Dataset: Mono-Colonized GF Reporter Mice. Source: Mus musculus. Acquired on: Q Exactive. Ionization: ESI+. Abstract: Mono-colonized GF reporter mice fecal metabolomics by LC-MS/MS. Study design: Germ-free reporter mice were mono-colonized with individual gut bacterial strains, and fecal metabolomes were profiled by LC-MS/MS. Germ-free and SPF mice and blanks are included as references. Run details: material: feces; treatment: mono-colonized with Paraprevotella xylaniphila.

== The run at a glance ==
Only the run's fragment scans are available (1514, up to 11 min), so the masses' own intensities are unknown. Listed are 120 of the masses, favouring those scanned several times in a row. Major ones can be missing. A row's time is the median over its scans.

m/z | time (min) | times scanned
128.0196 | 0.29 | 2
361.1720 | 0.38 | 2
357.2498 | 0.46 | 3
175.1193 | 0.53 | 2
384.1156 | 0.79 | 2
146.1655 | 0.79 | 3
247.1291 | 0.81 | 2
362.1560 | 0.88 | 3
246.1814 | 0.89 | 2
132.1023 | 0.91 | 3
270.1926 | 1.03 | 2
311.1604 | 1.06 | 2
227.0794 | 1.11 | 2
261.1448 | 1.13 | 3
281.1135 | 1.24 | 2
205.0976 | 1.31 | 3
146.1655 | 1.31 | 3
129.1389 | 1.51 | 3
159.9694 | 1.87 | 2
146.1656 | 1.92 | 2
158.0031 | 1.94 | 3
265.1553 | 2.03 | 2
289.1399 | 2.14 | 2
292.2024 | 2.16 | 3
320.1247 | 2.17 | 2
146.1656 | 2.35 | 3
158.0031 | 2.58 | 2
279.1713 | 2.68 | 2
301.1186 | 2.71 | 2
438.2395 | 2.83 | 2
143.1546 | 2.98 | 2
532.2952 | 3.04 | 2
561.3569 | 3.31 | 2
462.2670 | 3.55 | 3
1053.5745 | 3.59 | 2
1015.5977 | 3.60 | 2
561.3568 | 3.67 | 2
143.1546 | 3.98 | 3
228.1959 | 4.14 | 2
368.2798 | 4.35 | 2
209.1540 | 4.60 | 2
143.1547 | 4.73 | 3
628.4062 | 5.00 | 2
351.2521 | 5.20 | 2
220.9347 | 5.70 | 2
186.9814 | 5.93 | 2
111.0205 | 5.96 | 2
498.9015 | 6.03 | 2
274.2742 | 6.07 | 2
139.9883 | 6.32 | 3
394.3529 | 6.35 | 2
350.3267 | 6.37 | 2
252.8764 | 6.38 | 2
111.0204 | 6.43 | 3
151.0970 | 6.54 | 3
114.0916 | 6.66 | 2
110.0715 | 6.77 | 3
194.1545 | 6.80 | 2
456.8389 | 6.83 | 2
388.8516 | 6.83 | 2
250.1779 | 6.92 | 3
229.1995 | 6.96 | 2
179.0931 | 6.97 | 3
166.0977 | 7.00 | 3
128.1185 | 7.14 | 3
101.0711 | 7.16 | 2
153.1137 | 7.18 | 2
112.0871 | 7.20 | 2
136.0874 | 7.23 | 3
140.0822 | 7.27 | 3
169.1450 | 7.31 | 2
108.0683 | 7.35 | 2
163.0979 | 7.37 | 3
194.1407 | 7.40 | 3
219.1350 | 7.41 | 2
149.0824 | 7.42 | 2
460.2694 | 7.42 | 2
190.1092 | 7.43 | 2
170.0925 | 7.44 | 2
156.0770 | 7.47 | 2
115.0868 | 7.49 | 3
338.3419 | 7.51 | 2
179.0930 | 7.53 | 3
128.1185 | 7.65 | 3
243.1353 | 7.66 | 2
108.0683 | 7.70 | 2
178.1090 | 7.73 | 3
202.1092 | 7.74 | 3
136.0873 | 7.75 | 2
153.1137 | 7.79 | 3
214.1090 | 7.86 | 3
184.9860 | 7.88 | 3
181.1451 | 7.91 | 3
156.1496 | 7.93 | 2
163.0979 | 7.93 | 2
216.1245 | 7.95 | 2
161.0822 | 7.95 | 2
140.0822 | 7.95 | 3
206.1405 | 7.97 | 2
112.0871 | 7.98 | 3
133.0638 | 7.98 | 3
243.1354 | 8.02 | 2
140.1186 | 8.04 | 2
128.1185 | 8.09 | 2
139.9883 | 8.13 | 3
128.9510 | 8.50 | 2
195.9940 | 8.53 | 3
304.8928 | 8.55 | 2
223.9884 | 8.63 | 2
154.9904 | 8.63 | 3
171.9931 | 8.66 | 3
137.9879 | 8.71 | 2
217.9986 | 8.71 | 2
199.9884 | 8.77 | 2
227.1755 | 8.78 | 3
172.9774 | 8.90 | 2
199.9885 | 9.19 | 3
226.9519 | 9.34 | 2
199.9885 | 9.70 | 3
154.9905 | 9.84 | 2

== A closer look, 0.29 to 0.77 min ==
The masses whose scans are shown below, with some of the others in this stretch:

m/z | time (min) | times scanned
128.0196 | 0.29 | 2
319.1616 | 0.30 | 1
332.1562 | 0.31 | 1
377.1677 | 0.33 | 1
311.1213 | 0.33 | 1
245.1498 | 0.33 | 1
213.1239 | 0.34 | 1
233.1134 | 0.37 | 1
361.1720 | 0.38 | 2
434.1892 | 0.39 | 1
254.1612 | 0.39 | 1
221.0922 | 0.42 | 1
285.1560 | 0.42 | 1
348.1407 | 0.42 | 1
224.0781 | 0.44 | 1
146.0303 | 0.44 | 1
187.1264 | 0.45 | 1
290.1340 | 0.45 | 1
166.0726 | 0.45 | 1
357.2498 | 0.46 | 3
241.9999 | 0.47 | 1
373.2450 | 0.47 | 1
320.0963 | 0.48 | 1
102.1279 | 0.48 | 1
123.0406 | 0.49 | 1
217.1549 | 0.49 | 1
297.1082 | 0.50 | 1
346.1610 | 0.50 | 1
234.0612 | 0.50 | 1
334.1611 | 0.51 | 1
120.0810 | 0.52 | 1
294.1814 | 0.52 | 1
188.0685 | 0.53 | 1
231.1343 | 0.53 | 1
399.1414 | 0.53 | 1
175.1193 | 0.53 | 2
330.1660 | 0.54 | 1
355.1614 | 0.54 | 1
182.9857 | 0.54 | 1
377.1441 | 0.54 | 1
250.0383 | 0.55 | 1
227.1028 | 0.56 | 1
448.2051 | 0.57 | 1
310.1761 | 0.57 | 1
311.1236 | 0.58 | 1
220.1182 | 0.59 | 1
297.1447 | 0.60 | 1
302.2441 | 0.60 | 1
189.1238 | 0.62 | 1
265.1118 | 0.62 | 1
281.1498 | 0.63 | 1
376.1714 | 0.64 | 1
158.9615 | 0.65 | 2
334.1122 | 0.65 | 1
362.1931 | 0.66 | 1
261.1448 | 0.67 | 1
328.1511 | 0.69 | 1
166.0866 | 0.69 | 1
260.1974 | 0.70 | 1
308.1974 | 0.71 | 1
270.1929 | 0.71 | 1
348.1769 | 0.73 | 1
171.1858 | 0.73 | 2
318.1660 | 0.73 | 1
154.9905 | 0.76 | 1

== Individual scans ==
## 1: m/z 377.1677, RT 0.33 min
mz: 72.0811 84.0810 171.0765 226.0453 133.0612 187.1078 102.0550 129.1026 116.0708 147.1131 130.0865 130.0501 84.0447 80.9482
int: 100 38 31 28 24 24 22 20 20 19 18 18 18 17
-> Small ions: 171.0765 C7H11N2O3+, 147.1131 C6H15N2O2+, 130.0865 C6H12NO2+, 130.0501 C5H8NO3+, 129.1026 C6H13N2O+, 116.0708 C5H10NO2+, 102.0550 C4H8NO2+, 84.0810 C5H10N+, 84.0447 C4H6NO+, 72.0811 C4H10N+. Often a marker: 84.0810 (lysine or pipecolate immonium), 84.0447 (glutamate or glutamine fragment); isomers are possible. Tentative formulas, best first: C14H25N4O8+, score 0.19.

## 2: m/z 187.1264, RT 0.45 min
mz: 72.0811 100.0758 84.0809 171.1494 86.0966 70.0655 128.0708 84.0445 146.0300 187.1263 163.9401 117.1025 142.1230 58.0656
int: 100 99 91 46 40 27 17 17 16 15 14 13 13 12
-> Small ions: 86.0966 C5H12N+, 84.0809 C5H10N+, 72.0811 C4H10N+, 70.0655 C4H8N+, 58.0656 C3H8N+. Often a marker: 86.0966 (leucine or isoleucine immonium), 84.0809 (lysine or pipecolate immonium), 70.0655 (proline immonium); isomers are possible.

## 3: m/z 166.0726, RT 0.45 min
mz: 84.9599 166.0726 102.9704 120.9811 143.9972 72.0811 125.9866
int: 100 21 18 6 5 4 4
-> Tentative composition C6H8N5O+. This spectrum alone may not be enough to confirm it. Some main peaks are unassigned, so the spectrum may be mixed.

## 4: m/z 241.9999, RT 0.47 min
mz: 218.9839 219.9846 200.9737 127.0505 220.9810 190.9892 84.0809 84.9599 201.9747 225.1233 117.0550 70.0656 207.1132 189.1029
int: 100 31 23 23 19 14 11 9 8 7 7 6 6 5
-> Unknown.

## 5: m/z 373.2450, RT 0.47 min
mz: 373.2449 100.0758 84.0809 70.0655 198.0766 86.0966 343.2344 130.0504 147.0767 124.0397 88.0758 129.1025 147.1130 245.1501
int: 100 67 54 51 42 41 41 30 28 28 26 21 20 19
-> Tentative composition C17H33N4O5+. This spectrum alone may not be enough to confirm it.
Assigned peaks:
373.2449 C17H33N4O5+ precursor
343.2344 C16H31N4O4+ loss of CH2O
245.1501 C11H21N2O4+
198.0766 C9H12NO4+
147.1130 C6H15N2O2+
147.0767 C5H11N2O3+
130.0504 C5H8NO3+
129.1025 C6H13N2O+
124.0397 C6H6NO2+
100.0758 C5H10NO+
88.0758 C4H10NO+
86.0966 C5H12N+
84.0809 C5H10N+
70.0655 C4H8N+

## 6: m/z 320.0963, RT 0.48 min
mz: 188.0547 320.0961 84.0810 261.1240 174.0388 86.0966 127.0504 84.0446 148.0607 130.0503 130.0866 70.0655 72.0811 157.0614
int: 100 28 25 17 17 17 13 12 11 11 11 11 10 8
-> Mass differences fit C5H8O4 to 188.0547, C6H10O4 to 174.0388. Small ions: 130.0866 C6H12NO2+, 130.0503 C5H8NO3+, 127.0504 C5H7N2O2+, 86.0966 C5H12N+, 84.0810 C5H10N+, 84.0446 C4H6NO+, 72.0811 C4H10N+, 70.0655 C4H8N+. Often a marker: 86.0966 (leucine or isoleucine immonium), 84.0810 (lysine or pipecolate immonium); isomers are possible.

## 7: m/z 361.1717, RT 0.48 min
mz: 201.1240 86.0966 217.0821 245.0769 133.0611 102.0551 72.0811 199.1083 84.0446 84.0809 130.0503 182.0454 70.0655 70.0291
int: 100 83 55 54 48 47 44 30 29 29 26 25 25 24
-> C14H25N4O7+; most likely C14H24N4O7 as [M+H]+. No structure assigned.
Assigned peaks:
245.0769 C9H13N2O6+
217.0821 C8H13N2O5+
201.1240 C9H17N2O3+
199.1083 C9H15N2O3+
182.0454 C8H8NO4+
133.0611 C4H9N2O3+
130.0503 C5H8NO3+
102.0551 C4H8NO2+
86.0966 C5H12N+
84.0809 C5H10N+
84.0446 C4H6NO+
72.0811 C4H10N+
70.0655 C4H8N+
70.0291 C3H4NO+

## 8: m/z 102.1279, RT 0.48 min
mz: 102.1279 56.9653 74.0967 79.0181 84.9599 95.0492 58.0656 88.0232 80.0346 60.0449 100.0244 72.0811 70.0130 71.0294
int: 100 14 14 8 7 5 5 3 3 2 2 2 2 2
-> C6H16N+; most likely C6H15N as [M+H]+. No structure assigned.

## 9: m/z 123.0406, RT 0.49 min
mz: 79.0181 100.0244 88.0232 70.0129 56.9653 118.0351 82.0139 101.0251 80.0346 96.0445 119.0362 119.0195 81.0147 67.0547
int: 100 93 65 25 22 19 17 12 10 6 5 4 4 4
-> Tentative composition C2H7N2O4+. Possibly formed in the source. Some main peaks are unassigned, so the spectrum may be mixed.

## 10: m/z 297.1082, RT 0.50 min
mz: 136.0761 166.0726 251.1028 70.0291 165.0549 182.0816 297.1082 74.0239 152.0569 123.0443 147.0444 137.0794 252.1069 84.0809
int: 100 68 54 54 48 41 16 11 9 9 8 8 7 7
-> Tentatively NC(CC(=O)NC(Cc1ccc(O)cc1)C(=O)O)C(=O)O (C13H16N2O6, [M+H]+).
Assigned peaks:
297.1082 C13H17N2O6+ precursor
251.1028 C12H15N2O4+ loss of CH2O2
182.0816 C9H12NO3+
165.0549 C9H9O3+
147.0444 C9H7O2+
136.0761 C8H10NO+
123.0443 C7H7O2+
84.0809 C5H10N+
74.0239 C2H4NO2+
70.0291 C3H4NO+
Possible structures for C13H16N2O6 [M+H]+ (probability):
NC(CC(=O)NC(Cc1ccc(O)cc1)C(=O)O)C(=O)O (62%)
Aspartyltyrosine, NC(CC(=O)O)C(=O)NC(Cc1ccc(O)cc1)C(=O)O (9%)
something else (29%)

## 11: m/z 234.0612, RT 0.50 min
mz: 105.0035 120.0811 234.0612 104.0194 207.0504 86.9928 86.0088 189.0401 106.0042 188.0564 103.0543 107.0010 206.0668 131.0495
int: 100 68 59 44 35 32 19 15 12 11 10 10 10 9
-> Mass differences fit HCN to 207.0504, CH3NO to 189.0401, CH2O2 to 188.0564.

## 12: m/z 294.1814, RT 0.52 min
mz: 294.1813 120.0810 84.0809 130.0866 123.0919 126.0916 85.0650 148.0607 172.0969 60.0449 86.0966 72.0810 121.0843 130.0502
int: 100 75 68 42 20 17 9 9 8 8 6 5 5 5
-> Tentative composition C15H24N3O3+.
Assigned peaks:
294.1813 C15H24N3O3+ precursor
172.0969 C8H14NO3+
130.0866 C6H12NO2+
130.0502 C5H8NO3+
126.0916 C7H12NO+
123.0919 C7H11N2+
120.0810 C8H10N+
86.0966 C5H12N+
85.0650 C5H9O+
84.0809 C5H10N+
72.0810 C4H10N+
60.0449 C2H6NO+
Possible structures for C15H23N3O3 [M+H]+ (probability):
phenylalanyllysine, NCCCCC(NC(=O)C(N)Cc1ccccc1)C(=O)O (41%)
something else (59%)

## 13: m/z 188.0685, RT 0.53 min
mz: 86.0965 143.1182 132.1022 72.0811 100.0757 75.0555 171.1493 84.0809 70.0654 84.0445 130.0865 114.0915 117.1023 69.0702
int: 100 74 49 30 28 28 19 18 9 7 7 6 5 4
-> Small ions: 84.0809 C5H10N+, 84.0445 C4H6NO+, 75.0555 C2H7N2O+, 70.0654 C4H8N+. Often a marker: 84.0809 (lysine or pipecolate immonium); isomers are possible.

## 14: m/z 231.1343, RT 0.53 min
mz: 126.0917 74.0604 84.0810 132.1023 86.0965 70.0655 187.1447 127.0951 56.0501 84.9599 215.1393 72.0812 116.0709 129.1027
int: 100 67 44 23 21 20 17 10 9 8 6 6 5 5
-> Likely N,N'-Diacetyl-lysine, CC(=O)NCCCCC(NC(C)=O)C(=O)O (C10H18N2O4, [M+H]+).
Assigned peaks:
187.1447 C9H19N2O2+ loss of CO2
132.1023 C6H14NO2+ loss of C4H5NO2
129.1027 C6H13N2O+
126.0917 C7H12NO+
116.0709 C5H10NO2+
86.0965 C5H12N+
84.0810 C5H10N+
74.0604 C3H8NO+
72.0812 C4H10N+
70.0655 C4H8N+
56.0501 C3H6N+
Possible structures for C10H18N2O4 [M+H]+ (probability):
N,N'-Diacetyl-lysine, CC(=O)NCCCCC(NC(C)=O)C(=O)O (74%)
something else (26%)

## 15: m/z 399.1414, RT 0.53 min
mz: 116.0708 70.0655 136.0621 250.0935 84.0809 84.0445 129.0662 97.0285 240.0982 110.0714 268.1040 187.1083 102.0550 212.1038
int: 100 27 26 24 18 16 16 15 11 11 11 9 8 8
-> Small ions: 129.0662 C5H9N2O2+, 116.0708 C5H10NO2+, 110.0714 C5H8N3+, 102.0550 C4H8NO2+, 84.0809 C5H10N+, 84.0445 C4H6NO+, 70.0655 C4H8N+. Often a marker: 84.0809 (lysine or pipecolate immonium), 84.0445 (glutamate or glutamine fragment), 70.0655 (proline immonium); isomers are possible. Tentative formulas, best first: C18H19N6O5+, score 0.24.

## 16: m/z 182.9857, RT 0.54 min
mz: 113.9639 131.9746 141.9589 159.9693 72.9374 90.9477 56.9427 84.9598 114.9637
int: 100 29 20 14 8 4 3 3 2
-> Likely inorganic or metal-containing ion.

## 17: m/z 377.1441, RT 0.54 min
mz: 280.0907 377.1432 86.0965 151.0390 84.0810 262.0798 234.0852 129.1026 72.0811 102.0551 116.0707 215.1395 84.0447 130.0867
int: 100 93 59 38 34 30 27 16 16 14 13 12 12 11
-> Tentative composition C15H22N4NaO6+.
Assigned peaks:
377.1432 C15H22N4NaO6+ precursor
280.0907 C10H15N3NaO5+ loss of C5H7NO
262.0798 C10H13N3NaO4+
234.0852 C9H13N3NaO3+
215.1395 C10H19N2O3+
151.0390 C8H7O3+
130.0867 C6H12NO2+
129.1026 C6H13N2O+
116.0707 C5H10NO2+
102.0551 C4H8NO2+
86.0965 C5H12N+
84.0810 C5H10N+
84.0447 C4H6NO+
72.0811 C4H10N+

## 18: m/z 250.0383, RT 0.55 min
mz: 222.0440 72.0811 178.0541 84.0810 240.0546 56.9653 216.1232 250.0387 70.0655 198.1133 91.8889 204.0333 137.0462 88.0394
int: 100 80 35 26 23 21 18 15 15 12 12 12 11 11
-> Mass differences fit CO to 222.0440, CH2O2 to 204.0333. Tentative formulas, best first: C8H12NO6S+, score 0.62. The first would be C8H11NO6S as [M+H]+. If C8H12NO6S+: peaks explained: 222.0440 C7H12NO5S+, 204.0333 C7H10NO4S+, 178.0541 C6H12NO3S+, 88.0394 C3H6NO2+, 84.0810 C5H10N+, 72.0811 C4H10N+, 70.0655 C4H8N+.

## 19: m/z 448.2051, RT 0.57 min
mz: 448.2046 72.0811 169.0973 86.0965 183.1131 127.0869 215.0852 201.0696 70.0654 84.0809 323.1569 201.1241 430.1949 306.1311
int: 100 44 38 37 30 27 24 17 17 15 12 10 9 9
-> Mass differences fit H2O to 430.1949. Small ions: 127.0869 C6H11N2O+, 86.0965 C5H12N+, 84.0809 C5H10N+, 72.0811 C4H10N+, 70.0654 C4H8N+. Often a marker: 86.0965 (leucine or isoleucine immonium), 84.0809 (lysine or pipecolate immonium), 70.0654 (proline immonium); isomers are possible. Tentative formulas, best first: C17H30N5O9+, score 0.34.

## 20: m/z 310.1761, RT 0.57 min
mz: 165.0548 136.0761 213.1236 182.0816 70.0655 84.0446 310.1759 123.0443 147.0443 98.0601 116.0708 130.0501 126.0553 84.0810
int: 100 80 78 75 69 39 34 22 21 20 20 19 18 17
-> [M+H]+ of C15H23N3O4; probably Pro-Pro-Pro, O=C(O)C1CCCN1C(=O)C1CCCN1C(=O)C1CCCN1 or a near isomer.
Assigned peaks:
310.1759 C15H24N3O4+ precursor
213.1236 C10H17N2O3+ loss of C5H7NO
182.0816 C9H12NO3+
165.0548 C9H9O3+
147.0443 C9H7O2+
136.0761 C8H10NO+
130.0501 C5H8NO3+
126.0553 C6H8NO2+
123.0443 C7H7O2+
116.0708 C5H10NO2+
98.0601 C5H8NO+
84.0810 C5H10N+
84.0446 C4H6NO+
70.0655 C4H8N+

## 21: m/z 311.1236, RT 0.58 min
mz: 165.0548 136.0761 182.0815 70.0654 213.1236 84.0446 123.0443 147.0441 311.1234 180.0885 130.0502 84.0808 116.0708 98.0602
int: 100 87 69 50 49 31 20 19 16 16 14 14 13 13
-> Level 3: C14H18N2O6 | [M+H]+ | Glutamyltyrosine or isomer | NC(CCC(=O)NC(Cc1ccc(O)cc1)C(=O)O)C(=O)O Ambiguous: alpha-Glutamyl-Tyrosine (NC(CCC(=O)O)C(=O)NC(Cc1ccc(O)cc1)C(=O)O) fits too.
Assigned peaks:
311.1234 C14H19N2O6+ precursor
182.0815 C9H12NO3+
165.0548 C9H9O3+
147.0441 C9H7O2+
136.0761 C8H10NO+
130.0502 C5H8NO3+
123.0443 C7H7O2+
84.0446 C4H6NO+

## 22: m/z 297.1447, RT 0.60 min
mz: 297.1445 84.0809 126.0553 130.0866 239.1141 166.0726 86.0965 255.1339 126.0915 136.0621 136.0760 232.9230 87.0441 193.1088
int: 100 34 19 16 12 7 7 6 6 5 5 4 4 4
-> C14H21N2O5+; most likely C14H20N2O5 as [M+H]+. No structure assigned. Likely class: Carboxylic acids and derivatives.
Assigned peaks:
297.1445 C14H21N2O5+ precursor
255.1339 C12H19N2O4+ loss of C2H2O
136.0760 C8H10NO+
130.0866 C6H12NO2+
126.0915 C7H12NO+
126.0553 C6H8NO2+
87.0441 C4H7O2+
86.0965 C5H12N+
84.0809 C5H10N+
Possible structures (probability):
CC(=O)NC(CCCCn1ccc(=O)c(O)c1C)C(=O)O as [M+H]+ (in silico) (7%)
CC(=O)NC(CCCC[n+]1cc(O)cc(CO)c1)C(=O)O as [M]+ (6%)
CC(=O)NC(CCCCn1cc(O)c(=O)cc1C)C(=O)O as [M+H]+ (in silico) (5%)
something else (82%)

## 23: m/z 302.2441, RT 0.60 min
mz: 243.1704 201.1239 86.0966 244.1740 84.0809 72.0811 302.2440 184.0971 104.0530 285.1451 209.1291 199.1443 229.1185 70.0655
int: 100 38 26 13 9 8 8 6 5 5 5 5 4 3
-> Mass differences fit C3H9N to 243.1704. Small ions: 86.0966 C5H12N+, 84.0809 C5H10N+, 72.0811 C4H10N+. Often a marker: 86.0966 (leucine or isoleucine immonium); isomers are possible. Tentative formulas, best first: C15H32N3O3+, score 0.23. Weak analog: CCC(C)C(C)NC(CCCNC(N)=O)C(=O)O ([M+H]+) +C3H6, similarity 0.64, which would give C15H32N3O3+.

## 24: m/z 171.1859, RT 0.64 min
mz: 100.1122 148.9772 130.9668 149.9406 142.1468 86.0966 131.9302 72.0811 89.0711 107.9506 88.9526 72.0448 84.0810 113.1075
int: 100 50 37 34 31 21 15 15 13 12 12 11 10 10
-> C10H23N2+; most likely C10H22N2 as [M+H]+. No structure assigned.

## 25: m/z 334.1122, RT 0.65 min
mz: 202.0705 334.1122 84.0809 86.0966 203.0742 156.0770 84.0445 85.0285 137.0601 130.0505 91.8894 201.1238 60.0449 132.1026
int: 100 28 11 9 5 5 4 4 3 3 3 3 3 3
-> [M+Na]+ of C12H17N5O5; a weak lead is N2,N2-Dimethylguanosine, CN(C)c1nc2c(ncn2C2OC(CO)C(O)C2O)c(=O)[nH]1 or something close to it. Likely class: Purine nucleosides.
Assigned peaks:
334.1122 C12H17N5NaO5+ precursor
202.0705 C7H9N5NaO+
156.0770 C6H10N3O2+
86.0966 C5H12N+
84.0809 C5H10N+
Possible structures for C12H17N5O5 [M+Na]+ (probability):
N2,N2-Dimethylguanosine, CN(C)c1nc2c(ncn2C2OC(CO)C(O)C2O)c(=O)[nH]1 (37%)
something else (63%)

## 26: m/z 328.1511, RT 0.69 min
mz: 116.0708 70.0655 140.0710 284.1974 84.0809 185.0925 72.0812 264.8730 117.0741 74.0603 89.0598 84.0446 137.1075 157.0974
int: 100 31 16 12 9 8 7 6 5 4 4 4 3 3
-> C14H22N3O6+; most likely C14H21N3O6 as [M+H]+. No structure assigned.
Assigned peaks:
185.0925 C8H13N2O3+
140.0710 C7H10NO2+
116.0708 C5H10NO2+
89.0598 C4H9O2+
84.0809 C5H10N+
74.0603 C3H8NO+
72.0812 C4H10N+
70.0655 C4H8N+
Possible structures (probability):
CC(O)C(NC(=O)C1CCC(=O)N1)C(=O)N1CCCC1C(=O)O as [M+H]+ (in silico) (16%)
Glu-Thr-Pro, CC(O)C(NC(=O)C(N)CCC(=O)O)C(=O)N1CCCC1C(=O)O as [M+H-H2O]+ (5%)
something else (79%)

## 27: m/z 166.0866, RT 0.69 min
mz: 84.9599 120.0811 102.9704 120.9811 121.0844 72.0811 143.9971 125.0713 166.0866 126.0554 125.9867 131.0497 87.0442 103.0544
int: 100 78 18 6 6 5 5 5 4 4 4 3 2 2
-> Ion formula C9H12NO2+; adduct and structure open. Some main peaks are unassigned, so the spectrum may be mixed.

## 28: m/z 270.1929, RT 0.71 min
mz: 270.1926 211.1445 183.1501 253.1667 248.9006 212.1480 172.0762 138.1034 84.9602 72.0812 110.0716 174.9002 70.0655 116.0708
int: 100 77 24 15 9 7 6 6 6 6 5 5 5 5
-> C12H24N5O2+; most likely C12H23N5O2 as [M+H]+. No structure assigned.
Assigned peaks:
270.1926 C12H24N5O2+ precursor
253.1667 C12H21N4O2+ loss of NH3
211.1445 C11H19N2O2+ loss of CH5N3
183.1501 C10H19N2O+ loss of C2H5N3O
138.1034 C7H12N3+
116.0708 C5H10NO2+
110.0716 C5H8N3+
72.0812 C4H10N+
70.0655 C4H8N+
Possible structures for C12H23N5O2 [M+H]+ (probability):
cyclo(L-Leu-Arg), CC(C)CC1NC(=O)C(CCCNC(=N)N)NC1=O (36%)
CCC(C)C1NC(=O)C(CCCNC(=N)N)NC1=O (in silico) (8%)
something else (56%)

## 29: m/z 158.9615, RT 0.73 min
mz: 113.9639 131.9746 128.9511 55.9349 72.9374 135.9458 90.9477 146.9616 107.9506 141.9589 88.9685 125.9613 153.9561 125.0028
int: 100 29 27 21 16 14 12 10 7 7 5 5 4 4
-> Likely salt cluster ion.

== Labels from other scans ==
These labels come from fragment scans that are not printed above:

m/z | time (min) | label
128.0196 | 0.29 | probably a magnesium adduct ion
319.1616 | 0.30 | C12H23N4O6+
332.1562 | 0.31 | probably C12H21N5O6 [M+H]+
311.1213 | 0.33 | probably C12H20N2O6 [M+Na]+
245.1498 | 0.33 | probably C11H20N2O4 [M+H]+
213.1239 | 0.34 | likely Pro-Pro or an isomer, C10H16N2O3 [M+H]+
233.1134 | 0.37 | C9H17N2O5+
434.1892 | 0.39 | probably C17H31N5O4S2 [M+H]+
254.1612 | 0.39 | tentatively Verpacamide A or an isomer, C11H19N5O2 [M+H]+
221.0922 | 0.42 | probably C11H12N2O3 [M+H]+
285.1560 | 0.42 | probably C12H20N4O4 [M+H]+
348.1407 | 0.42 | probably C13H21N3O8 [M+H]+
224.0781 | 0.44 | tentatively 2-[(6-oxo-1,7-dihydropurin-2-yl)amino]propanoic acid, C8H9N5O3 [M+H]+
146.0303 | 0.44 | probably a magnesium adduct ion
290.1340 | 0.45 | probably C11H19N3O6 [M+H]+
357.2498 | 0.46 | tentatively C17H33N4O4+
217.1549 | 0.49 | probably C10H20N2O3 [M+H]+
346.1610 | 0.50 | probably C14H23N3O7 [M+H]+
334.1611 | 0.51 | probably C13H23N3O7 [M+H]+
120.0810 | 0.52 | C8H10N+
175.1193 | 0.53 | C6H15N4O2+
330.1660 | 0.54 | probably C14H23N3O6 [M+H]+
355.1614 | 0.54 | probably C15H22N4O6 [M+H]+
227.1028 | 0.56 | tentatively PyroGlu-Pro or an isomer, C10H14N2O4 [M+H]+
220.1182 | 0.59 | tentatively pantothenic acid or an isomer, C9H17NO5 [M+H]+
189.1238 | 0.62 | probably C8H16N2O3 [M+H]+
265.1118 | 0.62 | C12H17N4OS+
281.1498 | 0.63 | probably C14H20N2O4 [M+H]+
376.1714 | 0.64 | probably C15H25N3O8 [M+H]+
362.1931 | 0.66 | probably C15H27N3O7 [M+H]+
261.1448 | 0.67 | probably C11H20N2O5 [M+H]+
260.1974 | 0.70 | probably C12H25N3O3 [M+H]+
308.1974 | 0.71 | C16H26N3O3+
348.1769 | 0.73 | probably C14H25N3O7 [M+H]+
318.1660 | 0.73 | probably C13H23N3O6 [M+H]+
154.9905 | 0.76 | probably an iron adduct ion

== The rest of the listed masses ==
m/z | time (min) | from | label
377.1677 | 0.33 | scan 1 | no label
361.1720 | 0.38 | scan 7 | probably C14H24N4O7 [M+H]+
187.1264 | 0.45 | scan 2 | no label
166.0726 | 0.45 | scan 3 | tentatively C6H8N5O+ (the spectrum may be mixed)
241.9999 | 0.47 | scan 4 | no label
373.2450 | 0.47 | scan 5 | tentatively C17H33N4O5+
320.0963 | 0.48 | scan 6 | no label
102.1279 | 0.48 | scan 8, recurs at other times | probably C6H15N [M+H]+ (perhaps background, or a peak's tail)
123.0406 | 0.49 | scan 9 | tentatively C2H7N2O4+ (the spectrum may be mixed)
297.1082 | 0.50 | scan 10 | tentatively NC(CC(=O)NC(Cc1ccc(O)cc1)C(=O)O)C(=O)O, C13H16N2O6 [M+H]+
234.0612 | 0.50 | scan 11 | no label
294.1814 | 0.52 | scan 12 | tentatively C15H24N3O3+
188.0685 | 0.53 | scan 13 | no label
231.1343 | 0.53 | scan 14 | likely N,N'-Diacetyl-lysine, C10H18N2O4 [M+H]+
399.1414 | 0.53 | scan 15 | no label
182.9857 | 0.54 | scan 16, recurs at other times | probably an inorganic or metal-containing ion (perhaps background, or a peak's tail)
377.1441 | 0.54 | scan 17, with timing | probably [M+Na]+ of the molecule that gives 355.1614 (C15H22N4O6)
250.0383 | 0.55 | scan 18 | no label
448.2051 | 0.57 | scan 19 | no label
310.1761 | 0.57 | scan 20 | likely Pro-Pro-Pro or an isomer, C15H23N3O4 [M+H]+
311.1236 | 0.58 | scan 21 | tentatively Glutamyltyrosine or an isomer, C14H18N2O6 [M+H]+
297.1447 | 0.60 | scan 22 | probably C14H20N2O5 [M+H]+
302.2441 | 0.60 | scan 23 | no label
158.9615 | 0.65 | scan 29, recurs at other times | probably a salt cluster ion (perhaps background, or a peak's tail)
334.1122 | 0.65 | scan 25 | tentatively N2,N2-Dimethylguanosine or an isomer, C12H17N5O5 [M+Na]+
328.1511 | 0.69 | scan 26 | probably C14H21N3O6 [M+H]+
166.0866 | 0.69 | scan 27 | probably C9H12NO2+ (the spectrum may be mixed)
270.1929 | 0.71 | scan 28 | probably C12H23N5O2 [M+H]+
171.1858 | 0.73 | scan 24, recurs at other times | probably C10H22N2 [M+H]+ (perhaps background, or a peak's tail)

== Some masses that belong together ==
- At 0.54 min, 2 masses probably come from one molecule, C15H22N4O6: 355.1614 [M+H]+ and 377.1441 [M+Na]+.